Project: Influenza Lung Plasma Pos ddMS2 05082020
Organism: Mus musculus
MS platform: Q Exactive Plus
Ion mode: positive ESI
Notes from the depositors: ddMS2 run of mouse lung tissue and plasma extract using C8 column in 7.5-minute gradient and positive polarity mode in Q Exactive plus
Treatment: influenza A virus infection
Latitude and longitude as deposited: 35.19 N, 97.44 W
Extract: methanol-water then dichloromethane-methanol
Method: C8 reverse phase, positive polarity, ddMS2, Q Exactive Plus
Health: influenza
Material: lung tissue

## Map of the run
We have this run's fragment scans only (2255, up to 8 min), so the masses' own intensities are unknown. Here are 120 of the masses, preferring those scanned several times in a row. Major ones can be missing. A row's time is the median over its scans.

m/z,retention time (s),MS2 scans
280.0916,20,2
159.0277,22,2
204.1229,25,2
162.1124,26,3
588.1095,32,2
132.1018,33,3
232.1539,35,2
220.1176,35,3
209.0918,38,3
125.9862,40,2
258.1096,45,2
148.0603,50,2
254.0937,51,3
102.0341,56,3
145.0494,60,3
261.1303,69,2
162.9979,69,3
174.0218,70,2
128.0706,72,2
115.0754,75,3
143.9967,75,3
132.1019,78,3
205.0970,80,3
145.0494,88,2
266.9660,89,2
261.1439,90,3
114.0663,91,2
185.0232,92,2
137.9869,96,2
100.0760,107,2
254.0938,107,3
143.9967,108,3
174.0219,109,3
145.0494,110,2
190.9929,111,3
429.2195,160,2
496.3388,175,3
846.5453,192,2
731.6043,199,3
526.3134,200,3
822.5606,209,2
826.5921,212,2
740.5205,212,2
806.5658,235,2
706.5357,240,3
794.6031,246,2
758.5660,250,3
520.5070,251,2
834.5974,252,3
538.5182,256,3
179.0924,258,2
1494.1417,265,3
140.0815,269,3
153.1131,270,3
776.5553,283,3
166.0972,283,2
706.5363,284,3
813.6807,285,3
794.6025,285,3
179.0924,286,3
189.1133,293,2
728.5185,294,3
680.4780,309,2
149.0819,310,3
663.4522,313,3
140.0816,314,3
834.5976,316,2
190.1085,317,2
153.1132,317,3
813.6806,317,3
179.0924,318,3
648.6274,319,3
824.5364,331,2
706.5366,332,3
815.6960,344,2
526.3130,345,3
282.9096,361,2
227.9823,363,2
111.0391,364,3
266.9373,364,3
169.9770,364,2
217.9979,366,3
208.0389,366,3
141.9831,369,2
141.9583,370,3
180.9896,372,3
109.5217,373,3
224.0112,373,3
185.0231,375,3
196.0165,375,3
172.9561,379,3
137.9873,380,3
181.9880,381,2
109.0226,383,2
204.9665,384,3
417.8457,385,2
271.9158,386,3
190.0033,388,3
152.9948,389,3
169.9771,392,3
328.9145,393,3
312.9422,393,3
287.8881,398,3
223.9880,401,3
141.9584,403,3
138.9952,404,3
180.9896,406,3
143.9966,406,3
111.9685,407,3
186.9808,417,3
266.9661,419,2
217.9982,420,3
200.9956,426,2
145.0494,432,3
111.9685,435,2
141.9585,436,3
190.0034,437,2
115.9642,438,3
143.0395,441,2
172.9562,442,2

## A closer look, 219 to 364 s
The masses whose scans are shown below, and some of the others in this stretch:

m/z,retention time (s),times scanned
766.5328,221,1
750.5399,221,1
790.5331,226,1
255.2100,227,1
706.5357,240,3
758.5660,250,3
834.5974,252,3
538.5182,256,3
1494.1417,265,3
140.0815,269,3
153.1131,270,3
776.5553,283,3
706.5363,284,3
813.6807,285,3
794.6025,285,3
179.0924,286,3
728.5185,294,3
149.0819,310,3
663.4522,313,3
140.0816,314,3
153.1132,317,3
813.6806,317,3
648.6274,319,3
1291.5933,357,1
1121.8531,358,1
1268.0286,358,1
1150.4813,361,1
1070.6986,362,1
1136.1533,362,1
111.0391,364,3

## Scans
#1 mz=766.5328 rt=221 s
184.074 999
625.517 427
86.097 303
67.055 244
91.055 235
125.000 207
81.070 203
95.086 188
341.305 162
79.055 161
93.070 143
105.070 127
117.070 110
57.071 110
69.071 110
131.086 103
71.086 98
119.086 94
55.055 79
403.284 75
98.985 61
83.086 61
Ion formula C43H77NO8P+; adduct and structure open. Class: Glycerophospholipids.
Annotated peaks: 55.055 C4H7+ | 57.071 C4H9+ | 67.055 C5H7+ | 69.071 C5H9+ | 71.086 C5H11+ | 79.055 C6H7+ | 81.070 C6H9+ | 83.086 C6H11+ | 86.097 C5H12N+ | 91.055 C7H7+ | 93.070 C7H9+ | 95.086 C7H11+ | 98.985 H4O4P+ | 105.070 C8H9+ | 117.070 C9H9+ | 119.086 C9H11+ | 125.000 C2H6O4P+ | 131.086 C10H11+ | 184.074 C5H15NO4P+ | 403.284 C25H39O4+

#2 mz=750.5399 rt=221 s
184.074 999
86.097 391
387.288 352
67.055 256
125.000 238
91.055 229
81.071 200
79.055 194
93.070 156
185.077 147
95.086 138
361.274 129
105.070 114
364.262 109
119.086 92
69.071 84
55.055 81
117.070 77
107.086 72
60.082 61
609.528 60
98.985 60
Ion formula C41H78NNaO7P+; adduct and structure open. Class: Glycerophospholipids. This ion alone may not settle the call.
Annotated peaks: 55.055 C4H7+ | 60.082 C3H10N+ | 67.055 C5H7+ | 69.071 C5H9+ | 79.055 C6H7+ | 81.071 C6H9+ | 86.097 C5H12N+ | 91.055 C7H7+ | 93.070 C7H9+ | 95.086 C7H11+ | 105.070 C8H9+ | 107.086 C8H11+ | 117.070 C9H9+ | 119.086 C9H11+ | 387.288 C23H40NaO3+

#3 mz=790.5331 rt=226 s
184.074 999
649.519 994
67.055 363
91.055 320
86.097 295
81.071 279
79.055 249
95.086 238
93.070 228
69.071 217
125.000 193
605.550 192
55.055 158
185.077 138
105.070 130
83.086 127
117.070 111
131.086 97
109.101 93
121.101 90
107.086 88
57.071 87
Ion formula C45H77NO8P+; adduct and structure open. Class: Glycerophospholipids.
Annotated peaks: 55.055 C4H7+ | 57.071 C4H9+ | 67.055 C5H7+ | 69.071 C5H9+ | 79.055 C6H7+ | 81.071 C6H9+ | 83.086 C6H11+ | 86.097 C5H12N+ | 91.055 C7H7+ | 93.070 C7H9+ | 95.086 C7H11+ | 105.070 C8H9+ | 107.086 C8H11+ | 109.101 C8H13+ | 117.070 C9H9+ | 121.101 C9H13+ | 125.000 C2H6O4P+ | 131.086 C10H11+ | 184.074 C5H15NO4P+ | 605.550 C39H73O4+ (C6H4NO4P lost)

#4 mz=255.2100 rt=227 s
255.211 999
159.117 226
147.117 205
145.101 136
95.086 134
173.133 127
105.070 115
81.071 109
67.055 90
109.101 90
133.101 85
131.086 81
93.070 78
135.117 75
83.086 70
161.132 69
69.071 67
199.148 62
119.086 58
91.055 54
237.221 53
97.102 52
Ion formula C19H27+; adduct and structure open. Class: Steroids and steroid derivatives.
Annotated peaks: 67.055 C5H7+ (C14H20 lost) | 69.071 C5H9+ (C14H18 lost) | 81.071 C6H9+ (C13H18 lost) | 83.086 C6H11+ (C13H16 lost) | 91.055 C7H7+ (C12H20 lost) | 93.070 C7H9+ (C12H18 lost) | 95.086 C7H11+ (C12H16 lost) | 97.102 C7H13+ (C12H14 lost) | 105.070 C8H9+ (C11H18 lost) | 109.101 C8H13+ (C11H14 lost) | 119.086 C9H11+ (C10H16 lost) | 131.086 C10H11+ (C9H16 lost) | 133.101 C10H13+ (C9H14 lost) | 135.117 C10H15+ (C9H12 lost) | 145.101 C11H13+ (C8H14 lost) | 147.117 C11H15+ (C8H12 lost) | 159.117 C12H15+ (C7H12 lost) | 161.132 C12H17+ (C7H10 lost) | 173.133 C13H17+ (C6H10 lost) | 199.148 C15H19+ (C4H8 lost) | 255.211 precursor
Structure candidates for C19H30O2 [M+H-2H2O]+, most likely first: CC12C=CCC1C1C(O)CC3CC(O)CCC3(C)C1CC2 0.10 | something else 0.90

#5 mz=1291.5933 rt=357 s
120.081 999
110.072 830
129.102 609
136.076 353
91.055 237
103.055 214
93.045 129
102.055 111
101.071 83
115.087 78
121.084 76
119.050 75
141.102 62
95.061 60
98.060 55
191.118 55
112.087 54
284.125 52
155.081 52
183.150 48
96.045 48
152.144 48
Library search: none. No confident formula. By mass alone: 136.076 C8H10NO+, 120.081 C8H10N+, 115.087 C5H11N2O+, 112.087 C5H10N3+, 110.072 C5H8N3+, 103.055 C8H7+, 102.055 C4H8NO2+, 101.071 C4H9N2O+, 98.060 C5H8NO+, 95.061 C5H7N2+, 93.045 C5H5N2+, 91.055 C7H7+. Commonly read as 136.076 (tyrosine immonium), 120.081 (phenylalanine immonium), 110.072 (histidine immonium), though other structures fit.

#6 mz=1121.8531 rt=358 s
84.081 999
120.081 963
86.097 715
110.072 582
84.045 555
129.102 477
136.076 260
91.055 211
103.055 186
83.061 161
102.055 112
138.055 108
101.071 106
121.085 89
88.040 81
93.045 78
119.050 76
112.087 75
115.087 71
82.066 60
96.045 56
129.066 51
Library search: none. No confident formula. By mass alone: 138.055 C7H8NO2+, 129.066 C5H9N2O2+, 120.081 C8H10N+, 115.087 C5H11N2O+, 112.087 C5H10N3+, 110.072 C5H8N3+, 103.055 C8H7+, 102.055 C4H8NO2+, 101.071 C4H9N2O+, 96.045 C5H6NO+, 93.045 C5H5N2+, 91.055 C7H7+, 88.040 C3H6NO2+, 86.097 C5H12N+, 84.081 C5H10N+, 84.045 C4H6NO+, 83.061 C4H7N2+, 82.066 C5H8N+. Commonly read as 120.081 (phenylalanine immonium), 110.072 (histidine immonium), 91.055 (benzyl or tropylium), though other structures fit.

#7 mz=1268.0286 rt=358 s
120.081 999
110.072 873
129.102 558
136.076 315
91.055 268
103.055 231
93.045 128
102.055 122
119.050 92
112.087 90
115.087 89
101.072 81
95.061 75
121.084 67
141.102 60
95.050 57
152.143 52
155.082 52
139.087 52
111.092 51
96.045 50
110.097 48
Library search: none. No confident formula. By mass alone: 152.143 C10H18N+, 120.081 C8H10N+, 115.087 C5H11N2O+, 112.087 C5H10N3+, 111.092 C6H11N2+, 110.072 C5H8N3+, 103.055 C8H7+, 102.055 C4H8NO2+, 101.072 C4H9N2O+, 96.045 C5H6NO+, 95.061 C5H7N2+, 95.050 C6H7O+, 93.045 C5H5N2+, 91.055 C7H7+. Commonly read as 120.081 (phenylalanine immonium), 110.072 (histidine immonium), 91.055 (benzyl or tropylium), though other structures fit.

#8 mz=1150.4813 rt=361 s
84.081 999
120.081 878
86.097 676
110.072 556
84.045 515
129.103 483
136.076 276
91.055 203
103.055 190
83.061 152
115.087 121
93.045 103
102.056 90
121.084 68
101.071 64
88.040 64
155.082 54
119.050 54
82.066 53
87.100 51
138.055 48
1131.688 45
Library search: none. No confident formula. By mass alone: 136.076 C8H10NO+, 129.103 C6H13N2O+, 120.081 C8H10N+, 115.087 C5H11N2O+, 110.072 C5H8N3+, 103.055 C8H7+, 102.056 C4H8NO2+, 101.071 C4H9N2O+, 93.045 C5H5N2+, 91.055 C7H7+, 88.040 C3H6NO2+, 86.097 C5H12N+, 84.081 C5H10N+, 84.045 C4H6NO+, 83.061 C4H7N2+, 82.066 C5H8N+. Commonly read as 136.076 (tyrosine immonium), 120.081 (phenylalanine immonium), 110.072 (histidine immonium), though other structures fit.

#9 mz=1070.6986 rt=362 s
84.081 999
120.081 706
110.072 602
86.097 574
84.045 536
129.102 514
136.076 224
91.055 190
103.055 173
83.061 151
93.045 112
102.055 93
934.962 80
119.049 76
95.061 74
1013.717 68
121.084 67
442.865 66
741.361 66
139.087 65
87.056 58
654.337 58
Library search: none. No confident formula. By mass alone: 139.087 C7H11N2O+, 136.076 C8H10NO+, 120.081 C8H10N+, 110.072 C5H8N3+, 103.055 C8H7+, 102.055 C4H8NO2+, 95.061 C5H7N2+, 93.045 C5H5N2+, 91.055 C7H7+, 87.056 C3H7N2O+, 86.097 C5H12N+, 84.081 C5H10N+, 84.045 C4H6NO+, 83.061 C4H7N2+. Commonly read as 136.076 (tyrosine immonium), 120.081 (phenylalanine immonium), 110.072 (histidine immonium), though other structures fit.

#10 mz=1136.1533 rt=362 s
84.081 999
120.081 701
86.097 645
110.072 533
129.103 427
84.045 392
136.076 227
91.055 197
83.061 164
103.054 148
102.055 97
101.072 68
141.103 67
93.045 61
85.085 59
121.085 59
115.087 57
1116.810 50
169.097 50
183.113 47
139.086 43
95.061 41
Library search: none. No confident formula. By mass alone: 141.103 C7H13N2O+, 129.103 C6H13N2O+, 120.081 C8H10N+, 115.087 C5H11N2O+, 110.072 C5H8N3+, 103.054 C8H7+, 102.055 C4H8NO2+, 101.072 C4H9N2O+, 93.045 C5H5N2+, 91.055 C7H7+, 86.097 C5H12N+, 84.081 C5H10N+, 84.045 C4H6NO+, 83.061 C4H7N2+. Commonly read as 120.081 (phenylalanine immonium), 110.072 (histidine immonium), 91.055 (benzyl or tropylium), though other structures fit.

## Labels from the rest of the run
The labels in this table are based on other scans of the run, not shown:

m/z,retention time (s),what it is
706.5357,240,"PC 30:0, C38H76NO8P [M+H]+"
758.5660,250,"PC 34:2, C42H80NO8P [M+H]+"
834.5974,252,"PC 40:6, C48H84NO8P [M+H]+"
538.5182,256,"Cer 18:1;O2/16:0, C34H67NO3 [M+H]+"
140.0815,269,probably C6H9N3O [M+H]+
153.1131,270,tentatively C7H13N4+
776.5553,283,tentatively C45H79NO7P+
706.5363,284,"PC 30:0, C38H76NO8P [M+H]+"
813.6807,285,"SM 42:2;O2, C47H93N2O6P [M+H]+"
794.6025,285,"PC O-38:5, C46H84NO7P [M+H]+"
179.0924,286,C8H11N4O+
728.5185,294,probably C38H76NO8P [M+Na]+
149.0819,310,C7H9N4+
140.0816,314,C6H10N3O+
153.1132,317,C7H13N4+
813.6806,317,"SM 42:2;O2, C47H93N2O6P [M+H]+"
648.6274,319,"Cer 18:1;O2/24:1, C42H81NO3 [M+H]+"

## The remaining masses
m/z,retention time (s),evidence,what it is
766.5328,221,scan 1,C43H77NO8P+
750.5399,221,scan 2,probably C41H78NNaO7P+
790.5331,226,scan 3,C45H77NO8P+
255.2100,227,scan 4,C19H27+
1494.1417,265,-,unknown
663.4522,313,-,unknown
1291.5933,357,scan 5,unknown
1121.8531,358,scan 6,unknown
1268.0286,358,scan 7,unknown
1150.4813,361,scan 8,unknown
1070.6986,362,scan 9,unknown
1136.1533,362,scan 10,unknown
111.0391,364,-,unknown